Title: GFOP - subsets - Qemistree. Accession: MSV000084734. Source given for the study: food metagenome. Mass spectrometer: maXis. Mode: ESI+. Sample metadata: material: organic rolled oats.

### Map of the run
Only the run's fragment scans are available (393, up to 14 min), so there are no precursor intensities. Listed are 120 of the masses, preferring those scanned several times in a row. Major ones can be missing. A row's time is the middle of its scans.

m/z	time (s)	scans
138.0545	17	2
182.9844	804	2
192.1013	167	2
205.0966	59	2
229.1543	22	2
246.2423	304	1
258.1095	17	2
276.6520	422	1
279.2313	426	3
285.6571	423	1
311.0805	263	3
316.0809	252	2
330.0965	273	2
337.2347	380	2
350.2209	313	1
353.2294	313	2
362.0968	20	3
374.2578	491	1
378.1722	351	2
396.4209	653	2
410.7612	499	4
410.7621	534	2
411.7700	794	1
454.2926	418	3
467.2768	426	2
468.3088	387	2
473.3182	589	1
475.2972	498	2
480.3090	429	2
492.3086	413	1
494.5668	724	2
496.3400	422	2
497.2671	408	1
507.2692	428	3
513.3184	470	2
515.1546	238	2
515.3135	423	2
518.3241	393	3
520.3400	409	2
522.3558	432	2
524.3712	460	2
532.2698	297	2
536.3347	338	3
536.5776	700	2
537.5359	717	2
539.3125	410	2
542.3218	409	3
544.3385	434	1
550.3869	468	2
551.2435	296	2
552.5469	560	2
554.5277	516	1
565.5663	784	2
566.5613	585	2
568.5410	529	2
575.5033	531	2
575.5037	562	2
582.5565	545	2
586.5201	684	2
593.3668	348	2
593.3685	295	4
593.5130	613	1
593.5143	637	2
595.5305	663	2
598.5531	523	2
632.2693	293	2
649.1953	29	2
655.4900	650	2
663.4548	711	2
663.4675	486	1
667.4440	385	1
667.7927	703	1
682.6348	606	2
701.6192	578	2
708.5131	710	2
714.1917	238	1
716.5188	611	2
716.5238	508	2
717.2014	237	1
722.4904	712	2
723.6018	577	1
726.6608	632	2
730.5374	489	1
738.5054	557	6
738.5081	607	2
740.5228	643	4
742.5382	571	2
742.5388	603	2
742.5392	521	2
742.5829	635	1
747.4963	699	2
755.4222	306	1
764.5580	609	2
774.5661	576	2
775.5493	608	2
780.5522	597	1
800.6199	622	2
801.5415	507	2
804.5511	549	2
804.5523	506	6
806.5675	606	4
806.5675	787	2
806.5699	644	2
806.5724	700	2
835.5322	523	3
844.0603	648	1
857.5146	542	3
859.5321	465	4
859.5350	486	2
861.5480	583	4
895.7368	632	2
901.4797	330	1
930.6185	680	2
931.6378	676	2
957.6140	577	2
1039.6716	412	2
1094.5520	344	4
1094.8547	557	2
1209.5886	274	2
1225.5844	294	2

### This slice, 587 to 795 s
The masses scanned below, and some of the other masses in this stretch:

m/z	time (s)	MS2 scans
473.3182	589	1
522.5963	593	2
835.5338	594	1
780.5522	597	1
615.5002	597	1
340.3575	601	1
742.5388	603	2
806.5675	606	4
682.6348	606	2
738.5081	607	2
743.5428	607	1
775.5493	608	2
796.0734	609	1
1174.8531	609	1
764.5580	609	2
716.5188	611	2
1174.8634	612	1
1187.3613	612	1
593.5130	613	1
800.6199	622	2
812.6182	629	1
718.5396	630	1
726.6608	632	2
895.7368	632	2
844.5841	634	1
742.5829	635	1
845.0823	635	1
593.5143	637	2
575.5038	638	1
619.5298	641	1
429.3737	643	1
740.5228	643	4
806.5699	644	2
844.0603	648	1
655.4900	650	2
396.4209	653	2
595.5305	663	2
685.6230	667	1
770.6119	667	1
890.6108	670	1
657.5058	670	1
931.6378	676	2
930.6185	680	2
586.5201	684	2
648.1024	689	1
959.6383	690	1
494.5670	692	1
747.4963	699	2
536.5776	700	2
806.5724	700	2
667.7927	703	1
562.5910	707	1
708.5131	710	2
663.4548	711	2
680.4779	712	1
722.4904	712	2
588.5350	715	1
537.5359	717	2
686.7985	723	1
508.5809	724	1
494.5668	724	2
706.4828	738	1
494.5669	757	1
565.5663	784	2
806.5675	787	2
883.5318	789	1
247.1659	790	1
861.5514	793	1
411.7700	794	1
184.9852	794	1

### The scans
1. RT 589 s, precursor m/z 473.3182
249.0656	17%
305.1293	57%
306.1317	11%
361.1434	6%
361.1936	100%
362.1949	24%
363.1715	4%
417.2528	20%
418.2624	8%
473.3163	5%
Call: C29H46O3P+; most likely C29H45O3P as [M+H]+. No structure assigned. Estimated probability 0.94. Likely class: Benzene and substituted derivatives.
Ranked candidates for C29H45O3P [M+H]+:
CC(C)(C)c1ccc(OP(C)(=O)Oc2ccc(C(C)(C)C)cc2C(C)(C)C)c(C(C)(C)C)c1 0.25
bis(2,4-ditert-butylphenyl) methyl phosphite, COP(Oc1ccc(C(C)(C)C)cc1C(C)(C)C)Oc1ccc(C(C)(C)C)cc1C(C)(C)C 0.14
Cc1cc(C(C)(C)C)c(OP(O)Oc2ccc(C(C)(C)C)cc2C(C)(C)C)c(C(C)(C)C)c1 0.11
other 0.50
Peak assignments:
m/z 249.0656 C13H14O3P+
m/z 305.1293 C17H22O3P+
m/z 361.1936 C21H30O3P+
m/z 417.2528 C25H38O3P+
m/z 473.3163 C29H46O3P+ precursor

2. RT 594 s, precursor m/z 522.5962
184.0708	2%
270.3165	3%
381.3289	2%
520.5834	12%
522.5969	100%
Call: The ion is C36H76N+. A better scan would help confirm this.

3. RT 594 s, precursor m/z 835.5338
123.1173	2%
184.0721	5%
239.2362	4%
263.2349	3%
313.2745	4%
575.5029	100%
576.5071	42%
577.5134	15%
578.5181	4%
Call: Tentatively the lipid PI 34:2 (C43H79O13P, [M+H]+). Estimated probability 0.64.
Peak assignments:
m/z 239.2362 C16H31O+
m/z 313.2745 C19H37O3+
m/z 575.5029 C37H67O4+

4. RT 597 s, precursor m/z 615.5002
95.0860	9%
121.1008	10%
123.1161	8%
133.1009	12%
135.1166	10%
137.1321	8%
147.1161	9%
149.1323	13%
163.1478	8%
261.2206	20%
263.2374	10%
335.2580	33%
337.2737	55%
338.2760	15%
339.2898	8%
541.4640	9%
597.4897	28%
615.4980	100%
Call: Ion formula probably C39H67O5+.
Peak assignments:
m/z 95.0860 C7H11+
m/z 121.1008 C9H13+
m/z 123.1161 C9H15+
m/z 133.1009 C10H13+
m/z 135.1166 C10H15+
m/z 137.1321 C10H17+
m/z 147.1161 C11H15+
m/z 149.1323 C11H17+
m/z 163.1478 C12H19+
m/z 261.2206 C18H29O+
m/z 263.2374 C18H31O+
m/z 335.2580 C21H35O3+
m/z 337.2737 C21H37O3+
m/z 339.2898 C21H39O3+
m/z 597.4897 C39H65O4+
m/z 615.4980 C39H67O5+ precursor

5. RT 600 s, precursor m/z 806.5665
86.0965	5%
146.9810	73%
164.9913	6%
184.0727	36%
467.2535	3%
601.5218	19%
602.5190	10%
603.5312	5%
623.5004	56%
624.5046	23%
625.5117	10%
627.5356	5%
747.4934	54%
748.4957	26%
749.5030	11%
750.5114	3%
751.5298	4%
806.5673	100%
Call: Ion formula probably C44H82NNaO8P+. Estimated probability 0.74. Likely class: Glycerophospholipids.
Peak assignments:
m/z 86.0965 C5H12N+
m/z 146.9810 C2H5NaO4P+
m/z 164.9913 C2H7NaO5P+
m/z 601.5218 C42H67NO+•
m/z 627.5356 C41H71O4+
m/z 747.4934 C41H73NaO8P+
m/z 749.5030 C41H75NaO8P+
m/z 751.5298 C43H76O8P+
m/z 806.5673 C44H82NNaO8P+ precursor

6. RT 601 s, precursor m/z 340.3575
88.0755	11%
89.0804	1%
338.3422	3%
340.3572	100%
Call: The ion is C22H46NO+. Estimated probability 0.99.
Ranked candidates for C22H45NO [M+H]+:
Docosanamide, CCCCCCCCCCCCCCCCCCCCCC(N)=O 0.11
4-octadecylmorpholine, CCCCCCCCCCCCCCCCCCN1CCOCC1 0.03
other 0.86
Peak assignments:
m/z 88.0755 C4H10NO+
m/z 340.3572 C22H46NO+ precursor

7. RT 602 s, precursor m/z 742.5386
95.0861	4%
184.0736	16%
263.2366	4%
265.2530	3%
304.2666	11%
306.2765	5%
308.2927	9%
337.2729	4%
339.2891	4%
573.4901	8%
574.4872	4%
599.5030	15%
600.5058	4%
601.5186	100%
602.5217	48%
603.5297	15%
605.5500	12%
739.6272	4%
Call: The ion is C41H77NO8P+. Estimated probability 0.99. Likely class: Glycerophospholipids.
Peak assignments:
m/z 95.0861 C7H11+
m/z 184.0736 C5H15NO4P+
m/z 263.2366 C18H31O+
m/z 308.2927 C20H38NO+
m/z 599.5030 C39H67O4+
m/z 601.5186 C39H69O4+
m/z 603.5297 C39H71O4+
m/z 605.5500 C39H73O4+

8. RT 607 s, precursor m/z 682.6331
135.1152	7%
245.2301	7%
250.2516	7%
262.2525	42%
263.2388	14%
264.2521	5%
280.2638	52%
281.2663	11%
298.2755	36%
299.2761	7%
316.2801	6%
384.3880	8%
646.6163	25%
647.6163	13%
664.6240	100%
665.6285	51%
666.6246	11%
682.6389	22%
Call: C42H84NO5+; most likely C42H83NO5 as [M+H]+. No structure assigned. Estimated probability 0.88. Likely class: Sphingolipids. A better scan would help confirm this.
Peak assignments:
m/z 250.2516 C17H32N+
m/z 262.2525 C18H32N+
m/z 280.2638 C18H34NO+
m/z 664.6240 C42H82NO4+
m/z 682.6389 C42H84NO5+ precursor

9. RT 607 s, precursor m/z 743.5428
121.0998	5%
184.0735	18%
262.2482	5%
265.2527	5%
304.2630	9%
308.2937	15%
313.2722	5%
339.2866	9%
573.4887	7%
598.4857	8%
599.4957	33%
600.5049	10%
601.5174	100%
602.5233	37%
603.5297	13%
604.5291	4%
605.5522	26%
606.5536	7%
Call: The ion is C41H77NO8P+. Estimated probability 0.91. Likely class: Glycerophospholipids. What was isolated is the M+1 isotope of that ion.

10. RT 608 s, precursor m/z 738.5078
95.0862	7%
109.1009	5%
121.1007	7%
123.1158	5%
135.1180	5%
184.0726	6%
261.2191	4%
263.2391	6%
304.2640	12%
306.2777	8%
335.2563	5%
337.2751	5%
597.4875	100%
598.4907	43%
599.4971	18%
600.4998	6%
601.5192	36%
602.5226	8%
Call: The ion is C41H73NO8P+. Estimated probability 0.99. Likely class: Glycerophospholipids.
Peak assignments:
m/z 95.0862 C7H11+
m/z 109.1009 C8H13+
m/z 121.1007 C9H13+
m/z 123.1158 C9H15+
m/z 184.0726 C5H15NO4P+
m/z 304.2640 C20H34NO+
m/z 306.2777 C20H36NO+
m/z 335.2563 C21H35O3+
m/z 597.4875 C39H65O4+
m/z 601.5192 C39H69O4+

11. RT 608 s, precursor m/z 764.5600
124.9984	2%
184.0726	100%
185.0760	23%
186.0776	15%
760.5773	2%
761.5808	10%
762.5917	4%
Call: ether phosphatidylcholine; PC O-36:6; C44H78NO7P; [M+H]+.
Peak assignments:
m/z 184.0726 C5H15NO4P+

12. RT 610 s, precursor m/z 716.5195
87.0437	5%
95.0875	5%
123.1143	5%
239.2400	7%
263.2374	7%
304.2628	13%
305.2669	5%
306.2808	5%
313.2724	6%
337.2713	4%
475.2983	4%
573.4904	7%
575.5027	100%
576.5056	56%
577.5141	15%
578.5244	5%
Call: [M+H]+ of PE 34:2, C39H74NO8P (rule-based lipid annotation). Only the total of carbons and double bonds is known.
Peak assignments:
m/z 87.0437 C4H7O2+
m/z 263.2374 C18H31O+
m/z 304.2628 C20H34NO+
m/z 313.2724 C19H37O3+
m/z 337.2713 C21H37O3+
m/z 575.5027 C37H67O4+
m/z 577.5141 C37H69O4+

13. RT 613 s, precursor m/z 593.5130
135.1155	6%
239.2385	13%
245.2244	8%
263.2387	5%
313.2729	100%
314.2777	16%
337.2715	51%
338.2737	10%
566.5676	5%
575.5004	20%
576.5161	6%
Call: C37H69O5+; most likely C37H68O5 as [M+H]+. No structure assigned. Estimated probability 0.97. Likely class: Glycerolipids.
Peak assignments:
m/z 245.2244 C18H29+
m/z 313.2729 C19H37O3+
m/z 337.2715 C21H37O3+
m/z 575.5004 C37H67O4+

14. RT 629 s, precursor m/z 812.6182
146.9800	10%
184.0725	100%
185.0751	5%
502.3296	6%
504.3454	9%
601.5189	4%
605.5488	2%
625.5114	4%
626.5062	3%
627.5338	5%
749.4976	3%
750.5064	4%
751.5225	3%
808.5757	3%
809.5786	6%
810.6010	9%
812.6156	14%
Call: C46H87NO8P+; most likely C46H86NO8P as [M+H]+. No structure assigned. Estimated probability 0.95. Likely class: Glycerophospholipids.
Peak assignments:
m/z 184.0725 C5H15NO4P+
m/z 502.3296 C26H49NO6P+
m/z 504.3454 C26H51NO6P+
m/z 627.5338 C41H71O4+
m/z 812.6156 C46H87NO8P+ precursor

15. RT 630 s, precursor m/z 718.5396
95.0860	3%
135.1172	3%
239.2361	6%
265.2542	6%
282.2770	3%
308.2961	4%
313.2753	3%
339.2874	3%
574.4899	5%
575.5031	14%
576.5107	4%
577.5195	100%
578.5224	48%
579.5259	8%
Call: PE 34:1, C39H76NO8P, [M+H]+; phosphatidylethanolamine by its class-specific fragments.
Peak assignments:
m/z 239.2361 C16H31O+
m/z 575.5031 C37H67O4+
m/z 576.5107 C33H71NO4P+
m/z 577.5195 C37H69O4+

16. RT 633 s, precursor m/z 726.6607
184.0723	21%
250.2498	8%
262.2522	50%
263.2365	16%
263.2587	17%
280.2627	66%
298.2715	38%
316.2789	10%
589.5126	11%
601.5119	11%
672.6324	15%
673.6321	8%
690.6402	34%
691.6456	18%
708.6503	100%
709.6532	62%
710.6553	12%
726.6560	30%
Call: Tentatively the lipid Cer 44:1;O5 (C44H87NO6, [M+H]+). Estimated probability 0.62.
Peak assignments:
m/z 262.2522 C18H32N+
m/z 263.2365 C18H31O+
m/z 280.2627 C18H34NO+
m/z 298.2715 C18H36NO2+
m/z 673.6321 C41H85O6+
m/z 690.6402 C44H84NO4+
m/z 708.6503 C44H86NO5+
m/z 726.6560 C44H88NO6+ precursor

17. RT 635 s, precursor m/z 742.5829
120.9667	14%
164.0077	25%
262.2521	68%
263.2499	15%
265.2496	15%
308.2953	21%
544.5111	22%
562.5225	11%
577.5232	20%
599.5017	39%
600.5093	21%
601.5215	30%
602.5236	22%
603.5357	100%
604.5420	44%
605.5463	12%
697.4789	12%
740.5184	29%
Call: [M+H]+ of HexCer 36:2;O3, C42H79NO9. A better scan would help confirm this. Estimated probability 0.92.
Peak assignments:
m/z 262.2521 C18H32N+
m/z 308.2953 C20H38NO+
m/z 577.5232 C40H67NO+•
m/z 599.5017 C39H67O4+
m/z 600.5093 C39H68O4+•
m/z 602.5236 C39H70O4+•
m/z 603.5357 C39H71O4+

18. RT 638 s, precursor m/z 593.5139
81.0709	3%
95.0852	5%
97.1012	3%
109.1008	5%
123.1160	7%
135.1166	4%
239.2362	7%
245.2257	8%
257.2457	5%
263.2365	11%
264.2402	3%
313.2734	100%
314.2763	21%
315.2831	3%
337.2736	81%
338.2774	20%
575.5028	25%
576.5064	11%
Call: C37H69O5+; most likely C37H68O5 as [M+H]+. No structure assigned. Estimated probability 1.00. Likely class: Glycerolipids.
Peak assignments:
m/z 95.0852 C7H11+
m/z 109.1008 C8H13+
m/z 123.1160 C9H15+
m/z 239.2362 C16H31O+
m/z 245.2257 C18H29+
m/z 257.2457 C16H33O2+
m/z 263.2365 C18H31O+
m/z 313.2734 C19H37O3+
m/z 337.2736 C21H37O3+
m/z 575.5028 C37H67O4+

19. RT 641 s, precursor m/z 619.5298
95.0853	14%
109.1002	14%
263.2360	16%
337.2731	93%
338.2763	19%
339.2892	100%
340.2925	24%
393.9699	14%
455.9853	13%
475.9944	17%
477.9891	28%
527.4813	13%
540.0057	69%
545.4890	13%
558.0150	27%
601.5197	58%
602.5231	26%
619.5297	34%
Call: C39H71O5+; most likely C39H70O5 as [M+H]+. No structure assigned. Estimated probability 1.00. Likely class: Glycerolipids.
Peak assignments:
m/z 95.0853 C7H11+
m/z 109.1002 C8H13+
m/z 263.2360 C18H31O+
m/z 337.2731 C21H37O3+
m/z 339.2892 C21H39O3+
m/z 527.4813 C36H63O2+
m/z 545.4890 C36H65O3+
m/z 601.5197 C39H69O4+
m/z 619.5297 C39H71O5+ precursor

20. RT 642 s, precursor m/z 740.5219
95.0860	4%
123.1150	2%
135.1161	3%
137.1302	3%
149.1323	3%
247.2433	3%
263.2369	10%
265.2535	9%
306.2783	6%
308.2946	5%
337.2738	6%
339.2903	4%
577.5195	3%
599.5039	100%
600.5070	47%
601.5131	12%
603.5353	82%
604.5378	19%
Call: [M+H]+ of PE 36:4, C41H74NO8P (rule-based lipid annotation). Only the total of carbons and double bonds is known.
Peak assignments:
m/z 95.0860 C7H11+
m/z 263.2369 C18H31O+
m/z 265.2535 C18H33O+
m/z 306.2783 C20H36NO+
m/z 308.2946 C20H38NO+
m/z 337.2738 C21H37O3+
m/z 599.5039 C39H67O4+
m/z 603.5353 C39H71O4+

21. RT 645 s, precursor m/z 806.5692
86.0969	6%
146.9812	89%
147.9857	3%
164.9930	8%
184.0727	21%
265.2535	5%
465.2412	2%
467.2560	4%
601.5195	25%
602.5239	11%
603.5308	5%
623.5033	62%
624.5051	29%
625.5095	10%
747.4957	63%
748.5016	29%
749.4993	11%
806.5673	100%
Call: Ion formula probably C44H82NNaO8P+. Estimated probability 0.74. Likely class: Glycerophospholipids.
Peak assignments:
m/z 86.0969 C5H12N+
m/z 146.9812 C2H5NaO4P+
m/z 265.2535 C18H33O+
m/z 467.2560 C25H40O6P+
m/z 601.5195 C39H69O4+
m/z 747.4957 C41H73NaO8P+
m/z 806.5673 C44H82NNaO8P+ precursor

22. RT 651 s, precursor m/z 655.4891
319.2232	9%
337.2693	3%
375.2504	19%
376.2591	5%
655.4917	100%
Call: Ion formula probably C39H68NaO6+.
Peak assignments:
m/z 319.2232 C18H32NaO3+
m/z 337.2693 C19H38NaO3+
m/z 655.4917 C39H68NaO6+ precursor

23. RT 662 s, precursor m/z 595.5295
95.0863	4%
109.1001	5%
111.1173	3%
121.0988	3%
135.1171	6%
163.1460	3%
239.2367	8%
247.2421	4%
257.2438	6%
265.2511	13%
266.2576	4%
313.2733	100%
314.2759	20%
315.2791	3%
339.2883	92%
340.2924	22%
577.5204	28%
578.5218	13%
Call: Ion formula probably C37H71O5+.
Peak assignments:
m/z 95.0863 C7H11+
m/z 109.1001 C8H13+
m/z 135.1171 C10H15+
m/z 239.2367 C16H31O+
m/z 247.2421 C18H31+
m/z 265.2511 C18H33O+
m/z 313.2733 C19H37O3+
m/z 339.2883 C21H39O3+
m/z 577.5204 C37H69O4+

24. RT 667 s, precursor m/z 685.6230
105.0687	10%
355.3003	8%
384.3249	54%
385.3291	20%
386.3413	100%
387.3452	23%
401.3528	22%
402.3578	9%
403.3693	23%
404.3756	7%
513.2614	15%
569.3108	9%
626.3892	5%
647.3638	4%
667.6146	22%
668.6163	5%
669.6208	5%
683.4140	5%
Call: Ion formula probably C44H81N2O3+. Estimated probability 0.59.
Ranked candidates for C44H80N2O3 [M+H]+:
CCCCCCCCCCCCCCCCCC(=O)NCc1cccc(CNC(=O)CCCCCCCCCCC(O)CCCCCC)c1 0.26
other 0.74
Peak assignments:
m/z 105.0687 C8H9+
m/z 355.3003 C25H39O+
m/z 384.3249 C26H42NO+
m/z 386.3413 C26H44NO+
m/z 401.3528 C26H45N2O+
m/z 403.3693 C26H47N2O+
m/z 667.6146 C44H79N2O2+

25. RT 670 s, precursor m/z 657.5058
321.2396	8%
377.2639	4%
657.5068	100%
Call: Ion formula probably C39H70NaO6+.
Peak assignments:
m/z 321.2396 C18H34NaO3+
m/z 377.2639 C21H38NaO4+
m/z 657.5068 C39H70NaO6+ precursor

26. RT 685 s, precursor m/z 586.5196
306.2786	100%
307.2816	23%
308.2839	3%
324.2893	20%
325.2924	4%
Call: C38H68NO3+; most likely C38H67NO3 as [M+H]+. No structure assigned. Estimated probability 0.89. Likely class: Fatty Acyls.
Ranked candidates for C38H67NO3 [M+H]+:
CCCCCC=CCC=CCCCCCCCC(=O)NCCOC(=O)CCCCCCCC=CCC=CCCCCC (in silico) 0.17
CCCCCC=CCC=CCCCCCCCC(=O)N(CCO)C(=O)CCCCCCCC=CCC=CCCCCC 0.14
other 0.69
Peak assignments:
m/z 306.2786 C20H36NO+
m/z 324.2893 C20H38NO2+

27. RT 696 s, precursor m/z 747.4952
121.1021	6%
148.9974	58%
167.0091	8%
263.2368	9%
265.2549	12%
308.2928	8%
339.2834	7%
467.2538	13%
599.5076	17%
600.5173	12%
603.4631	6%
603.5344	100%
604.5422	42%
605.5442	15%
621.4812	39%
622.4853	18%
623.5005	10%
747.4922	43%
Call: C41H73NaO8P+; most likely C41H73O8P as [M+Na]+. No structure assigned. Estimated probability 0.95. Likely class: Glycerophospholipids.
Peak assignments:
m/z 148.9974 C2H7NaO4P+
m/z 263.2368 C18H31O+
m/z 623.5005 C39H68NaO4+
m/z 747.4922 C41H73NaO8P+ precursor

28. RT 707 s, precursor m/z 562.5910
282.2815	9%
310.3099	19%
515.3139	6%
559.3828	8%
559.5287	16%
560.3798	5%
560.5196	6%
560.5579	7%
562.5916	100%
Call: Ion formula probably C38H76NO+.

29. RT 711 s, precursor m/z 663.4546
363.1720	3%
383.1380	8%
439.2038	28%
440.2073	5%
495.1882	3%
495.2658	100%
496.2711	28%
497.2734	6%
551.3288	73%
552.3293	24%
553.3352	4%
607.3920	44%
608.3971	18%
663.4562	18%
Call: [M+H]+, C42H63O4P, CC(C)(C)c1cc(C(C)(C)C)ccc1OP(=O)(Oc1ccc(C(C)(C)C)cc1C(C)(C)C)Oc1ccc(C(C)(C)C)cc1C(C)(C)C, Tris(2,4-di-tert-butylphenyl)phosphate [level 2]. Belongs to Organic acids and derivatives / Organic phosphoric acids and derivatives.
Peak assignments:
m/z 383.1380 C22H24O4P+
m/z 439.2038 C26H32O4P+
m/z 495.2658 C30H40O4P+
m/z 551.3288 C34H48O4P+
m/z 607.3920 C38H56O4P+
m/z 663.4562 C42H64O4P+ precursor

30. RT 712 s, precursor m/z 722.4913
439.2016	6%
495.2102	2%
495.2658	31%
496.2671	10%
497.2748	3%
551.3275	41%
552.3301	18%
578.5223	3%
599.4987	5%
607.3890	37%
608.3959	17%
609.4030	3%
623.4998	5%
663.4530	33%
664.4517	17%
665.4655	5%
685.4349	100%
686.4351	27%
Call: Unassigned.

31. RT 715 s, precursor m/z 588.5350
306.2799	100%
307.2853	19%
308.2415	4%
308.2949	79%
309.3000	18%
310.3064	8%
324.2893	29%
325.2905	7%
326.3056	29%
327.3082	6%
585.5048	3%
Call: C38H70NO3+; most likely C38H69NO3 as [M+H]+. No structure assigned. Estimated probability 0.84.
Ranked candidates for C38H69NO3 [M+H]+:
CCCCCC=CCC=CCCCCCCCC(=O)NCCOC(=O)CCCCCCCC=CCCCCCCCC (in silico) 0.14
other 0.86
Peak assignments:
m/z 306.2799 C20H36NO+
m/z 308.2949 C20H38NO+
m/z 324.2893 C20H38NO2+
m/z 326.3056 C20H40NO2+

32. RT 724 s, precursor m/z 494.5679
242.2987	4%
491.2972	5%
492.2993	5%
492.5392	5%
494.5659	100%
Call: Ion formula probably C34H72N+. A better scan would help confirm this.

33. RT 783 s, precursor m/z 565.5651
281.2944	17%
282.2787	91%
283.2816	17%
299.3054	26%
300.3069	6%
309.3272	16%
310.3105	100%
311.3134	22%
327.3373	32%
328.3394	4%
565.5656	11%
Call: Tentatively N-[2-(hexadecanoylamino)ethyl]octadecanamide, CCCCCCCCCCCCCCCCCC(=O)NCCNC(=O)CCCCCCCCCCCCCCC or a related isomer (C36H72N2O2, [M+H]+). Estimated probability 0.64. Likely class: Fatty Acyls.
Peak assignments:
m/z 281.2944 C18H37N2+
m/z 282.2787 C18H36NO+
m/z 299.3054 C18H39N2O+
m/z 309.3272 C20H41N2+
m/z 310.3105 C20H40NO+
m/z 327.3373 C20H43N2O+
m/z 565.5656 C36H73N2O2+ precursor

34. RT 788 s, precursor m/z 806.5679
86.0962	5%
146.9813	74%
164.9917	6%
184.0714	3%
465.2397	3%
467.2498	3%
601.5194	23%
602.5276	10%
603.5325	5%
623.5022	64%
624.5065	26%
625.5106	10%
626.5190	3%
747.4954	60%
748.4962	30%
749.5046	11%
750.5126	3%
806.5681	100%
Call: Ion formula probably C44H82NNaO8P+. Estimated probability 0.74. Likely class: Glycerophospholipids.
Peak assignments:
m/z 86.0962 C5H12N+
m/z 146.9813 C2H5NaO4P+
m/z 164.9917 C2H7NaO5P+
m/z 601.5194 C39H69O4+
m/z 747.4954 C41H73NaO8P+
m/z 749.5046 C41H75NaO8P+
m/z 806.5681 C44H82NNaO8P+ precursor

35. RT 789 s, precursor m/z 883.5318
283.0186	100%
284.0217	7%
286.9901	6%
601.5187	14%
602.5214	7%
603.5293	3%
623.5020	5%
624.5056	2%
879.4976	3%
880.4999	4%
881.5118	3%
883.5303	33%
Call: C45H81NaO13P+; most likely C45H81O13P as [M+Na]+. No structure assigned. Estimated probability 0.94. Likely class: Glycerophospholipids.
Peak assignments:
m/z 283.0186 C6H13NaO9P+
m/z 883.5303 C45H81NaO13P+ precursor

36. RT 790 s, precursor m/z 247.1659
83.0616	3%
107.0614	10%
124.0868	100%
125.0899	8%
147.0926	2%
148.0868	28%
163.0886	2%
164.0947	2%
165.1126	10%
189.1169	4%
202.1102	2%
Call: Ion formula probably C12H19N6+. Estimated probability 0.74.
Peak assignments:
m/z 124.0868 C6H10N3+
m/z 148.0868 C8H10N3+
m/z 165.1126 C8H13N4+

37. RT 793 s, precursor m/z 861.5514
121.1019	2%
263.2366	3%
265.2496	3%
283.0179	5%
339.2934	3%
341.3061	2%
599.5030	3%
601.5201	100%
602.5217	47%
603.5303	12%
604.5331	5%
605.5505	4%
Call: Appears at about the same time as scan 35, and together they fit one molecule, C45H81O13P, as [M+Na]+ there and [M+H]+ here. So this ion is probably C45H82O13P+.
Peak assignments:
m/z 601.5201 C39H69O4+
m/z 603.5303 C39H71O4+

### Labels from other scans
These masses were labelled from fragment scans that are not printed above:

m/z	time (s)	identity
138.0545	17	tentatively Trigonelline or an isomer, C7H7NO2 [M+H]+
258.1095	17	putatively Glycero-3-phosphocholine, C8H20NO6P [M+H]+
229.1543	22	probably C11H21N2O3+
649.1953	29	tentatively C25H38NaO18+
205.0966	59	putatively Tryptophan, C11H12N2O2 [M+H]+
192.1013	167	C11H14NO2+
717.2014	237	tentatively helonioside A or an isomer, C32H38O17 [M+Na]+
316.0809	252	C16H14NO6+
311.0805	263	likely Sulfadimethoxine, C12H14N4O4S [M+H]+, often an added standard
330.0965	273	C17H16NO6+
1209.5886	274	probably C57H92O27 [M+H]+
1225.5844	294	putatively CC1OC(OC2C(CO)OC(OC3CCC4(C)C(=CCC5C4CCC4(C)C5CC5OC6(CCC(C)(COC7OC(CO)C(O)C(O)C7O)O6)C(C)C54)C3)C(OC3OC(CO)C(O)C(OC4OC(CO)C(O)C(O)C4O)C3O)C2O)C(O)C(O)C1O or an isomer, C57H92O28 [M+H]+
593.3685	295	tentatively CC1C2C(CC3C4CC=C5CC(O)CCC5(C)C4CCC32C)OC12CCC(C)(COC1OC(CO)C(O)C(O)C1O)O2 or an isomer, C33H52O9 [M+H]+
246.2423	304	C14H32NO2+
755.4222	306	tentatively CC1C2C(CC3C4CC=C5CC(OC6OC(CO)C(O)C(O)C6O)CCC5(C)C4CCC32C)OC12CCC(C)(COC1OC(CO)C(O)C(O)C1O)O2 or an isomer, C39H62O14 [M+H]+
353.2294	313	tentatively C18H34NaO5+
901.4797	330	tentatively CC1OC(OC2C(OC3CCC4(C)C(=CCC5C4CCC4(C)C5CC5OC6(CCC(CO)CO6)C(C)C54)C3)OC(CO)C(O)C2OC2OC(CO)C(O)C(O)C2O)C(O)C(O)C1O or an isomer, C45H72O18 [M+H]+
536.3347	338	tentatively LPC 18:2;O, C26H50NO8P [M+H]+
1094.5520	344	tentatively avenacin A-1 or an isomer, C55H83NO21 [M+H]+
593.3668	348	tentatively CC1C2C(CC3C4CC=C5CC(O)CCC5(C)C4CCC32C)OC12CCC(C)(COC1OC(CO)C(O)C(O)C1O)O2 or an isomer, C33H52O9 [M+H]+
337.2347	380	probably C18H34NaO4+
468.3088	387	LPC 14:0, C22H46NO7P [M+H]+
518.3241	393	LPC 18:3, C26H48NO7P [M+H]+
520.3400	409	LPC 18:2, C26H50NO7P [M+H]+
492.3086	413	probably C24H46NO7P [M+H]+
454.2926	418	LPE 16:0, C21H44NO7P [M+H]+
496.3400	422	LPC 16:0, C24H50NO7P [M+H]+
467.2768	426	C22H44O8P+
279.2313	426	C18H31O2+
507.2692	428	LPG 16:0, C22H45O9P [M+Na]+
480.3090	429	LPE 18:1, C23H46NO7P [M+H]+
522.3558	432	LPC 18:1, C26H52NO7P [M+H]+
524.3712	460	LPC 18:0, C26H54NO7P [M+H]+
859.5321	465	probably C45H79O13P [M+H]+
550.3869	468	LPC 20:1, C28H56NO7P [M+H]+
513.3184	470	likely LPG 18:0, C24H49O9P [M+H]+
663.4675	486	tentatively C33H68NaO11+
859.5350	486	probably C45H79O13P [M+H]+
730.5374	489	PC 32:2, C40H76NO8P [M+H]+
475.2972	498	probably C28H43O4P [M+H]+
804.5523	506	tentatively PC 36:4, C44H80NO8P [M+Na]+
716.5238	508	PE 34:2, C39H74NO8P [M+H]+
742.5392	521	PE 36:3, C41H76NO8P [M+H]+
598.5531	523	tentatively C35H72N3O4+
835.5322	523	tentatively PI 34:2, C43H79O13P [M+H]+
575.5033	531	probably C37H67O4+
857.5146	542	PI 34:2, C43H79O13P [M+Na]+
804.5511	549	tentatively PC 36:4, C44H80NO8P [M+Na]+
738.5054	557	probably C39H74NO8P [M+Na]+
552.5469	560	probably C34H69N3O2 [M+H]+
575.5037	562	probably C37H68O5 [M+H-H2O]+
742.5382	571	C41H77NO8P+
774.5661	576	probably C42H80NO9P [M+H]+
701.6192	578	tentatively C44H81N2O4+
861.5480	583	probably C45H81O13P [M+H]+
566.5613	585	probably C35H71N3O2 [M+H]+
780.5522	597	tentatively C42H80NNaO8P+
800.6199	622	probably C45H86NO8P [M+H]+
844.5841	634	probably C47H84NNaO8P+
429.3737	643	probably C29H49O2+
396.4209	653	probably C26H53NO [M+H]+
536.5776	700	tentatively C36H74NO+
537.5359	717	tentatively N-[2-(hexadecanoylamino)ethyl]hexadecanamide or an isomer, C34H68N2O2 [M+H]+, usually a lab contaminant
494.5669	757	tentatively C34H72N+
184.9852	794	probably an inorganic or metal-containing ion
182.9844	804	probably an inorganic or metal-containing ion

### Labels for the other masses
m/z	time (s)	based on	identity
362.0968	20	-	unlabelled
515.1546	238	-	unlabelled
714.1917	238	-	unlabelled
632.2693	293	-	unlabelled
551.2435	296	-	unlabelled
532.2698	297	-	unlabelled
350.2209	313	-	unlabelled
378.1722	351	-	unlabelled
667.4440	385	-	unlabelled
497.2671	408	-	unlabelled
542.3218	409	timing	probably [M+Na]+ of the molecule that gives 520.3400 (LPC 18:2)
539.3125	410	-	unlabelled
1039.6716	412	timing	probably [2M+H]+ of the molecule that gives 520.3400 (LPC 18:2)
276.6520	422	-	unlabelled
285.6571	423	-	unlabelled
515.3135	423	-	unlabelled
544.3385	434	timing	probably [M+Na]+ of the molecule that gives 522.3558 (LPC 18:1)
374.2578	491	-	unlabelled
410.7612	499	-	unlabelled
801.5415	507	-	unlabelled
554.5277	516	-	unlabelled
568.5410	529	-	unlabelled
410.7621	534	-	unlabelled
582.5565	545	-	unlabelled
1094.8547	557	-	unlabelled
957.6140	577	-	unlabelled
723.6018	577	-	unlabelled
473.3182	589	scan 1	probably C29H45O3P [M+H]+
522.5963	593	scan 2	probably C36H76N+
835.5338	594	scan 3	tentatively PI 34:2, C43H79O13P [M+H]+
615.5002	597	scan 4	tentatively C39H67O5+
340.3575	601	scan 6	C22H46NO+
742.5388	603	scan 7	C41H77NO8P+
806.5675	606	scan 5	tentatively C44H82NNaO8P+
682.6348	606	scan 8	probably C42H83NO5 [M+H]+
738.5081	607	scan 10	C41H73NO8P+
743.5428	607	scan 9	perhaps an isotope peak of C41H77NO8P+
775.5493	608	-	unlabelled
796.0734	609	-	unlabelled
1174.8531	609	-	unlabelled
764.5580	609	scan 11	PC O-36:6, C44H78NO7P [M+H]+
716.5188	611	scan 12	PE 34:2, C39H74NO8P [M+H]+
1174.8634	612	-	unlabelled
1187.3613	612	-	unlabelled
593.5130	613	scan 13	probably C37H68O5 [M+H]+
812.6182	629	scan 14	probably C46H86NO8P [M+H]+
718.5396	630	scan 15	PE 34:1, C39H76NO8P [M+H]+
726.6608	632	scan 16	tentatively Cer 44:1;O5, C44H87NO6 [M+H]+
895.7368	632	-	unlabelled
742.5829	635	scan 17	likely HexCer 36:2;O3, C42H79NO9 [M+H]+
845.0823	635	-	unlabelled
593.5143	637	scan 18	probably C37H68O5 [M+H]+
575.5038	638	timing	probably [M+H-H2O]+ of the molecule that gives 593.5143 (C37H68O5)
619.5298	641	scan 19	probably C39H70O5 [M+H]+
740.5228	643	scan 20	PE 36:4, C41H74NO8P [M+H]+
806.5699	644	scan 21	tentatively C44H82NNaO8P+
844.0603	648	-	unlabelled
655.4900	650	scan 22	tentatively C39H68NaO6+
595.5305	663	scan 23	tentatively C37H71O5+
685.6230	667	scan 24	tentatively C44H81N2O3+
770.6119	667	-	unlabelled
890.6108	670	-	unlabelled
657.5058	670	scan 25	tentatively C39H70NaO6+
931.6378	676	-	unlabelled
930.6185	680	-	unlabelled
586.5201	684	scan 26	probably C38H67NO3 [M+H]+
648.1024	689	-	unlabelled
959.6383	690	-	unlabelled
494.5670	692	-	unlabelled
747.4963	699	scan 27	probably C41H73O8P [M+Na]+
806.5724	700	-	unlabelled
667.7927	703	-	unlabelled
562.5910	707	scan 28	tentatively C38H76NO+
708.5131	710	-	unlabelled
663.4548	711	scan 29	putatively Tris(2,4-di-tert-butylphenyl)phosphate, C42H63O4P [M+H]+, usually a lab contaminant
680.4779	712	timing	probably [M+NH4]+ of the molecule that gives 663.4548 (putatively Tris(2,4-di-tert-butylphenyl)phosphate), usually a lab contaminant
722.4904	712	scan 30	unlabelled
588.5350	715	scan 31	probably C38H69NO3 [M+H]+
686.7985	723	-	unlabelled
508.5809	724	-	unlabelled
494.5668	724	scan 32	tentatively C34H72N+
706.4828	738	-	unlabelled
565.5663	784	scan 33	tentatively N-[2-(hexadecanoylamino)ethyl]octadecanamide or an isomer, C36H72N2O2 [M+H]+, usually a lab contaminant
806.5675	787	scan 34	tentatively C44H82NNaO8P+
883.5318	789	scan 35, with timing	probably [M+Na]+ of the molecule that gives 861.5514 (C45H81O13P)
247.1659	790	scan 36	tentatively C12H19N6+
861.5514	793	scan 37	probably C45H81O13P [M+H]+
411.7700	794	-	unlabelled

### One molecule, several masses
- At 409 s, 3 masses probably come from one molecule, LPC 18:2 (C26H50NO7P): 520.3400 [M+H]+, 542.3218 [M+Na]+ and 1039.6716 [2M+H]+.
- At 432 s, 2 masses probably come from one molecule, LPC 18:1 (C26H52NO7P): 522.3558 [M+H]+ and 544.3385 [M+Na]+.
- At 637 s, 2 masses probably come from one molecule, C37H68O5: 593.5143 [M+H]+ and 575.5038 [M+H-H2O]+.
- At 711 s, 2 masses probably come from one molecule, putatively Tris(2,4-di-tert-butylphenyl)phosphate (C42H63O4P), usually a lab contaminant: 663.4548 [M+H]+ and 680.4779 [M+NH4]+.
- At 793 s, 2 masses probably come from one molecule, C45H81O13P: 861.5514 [M+H]+ and 883.5318 [M+Na]+.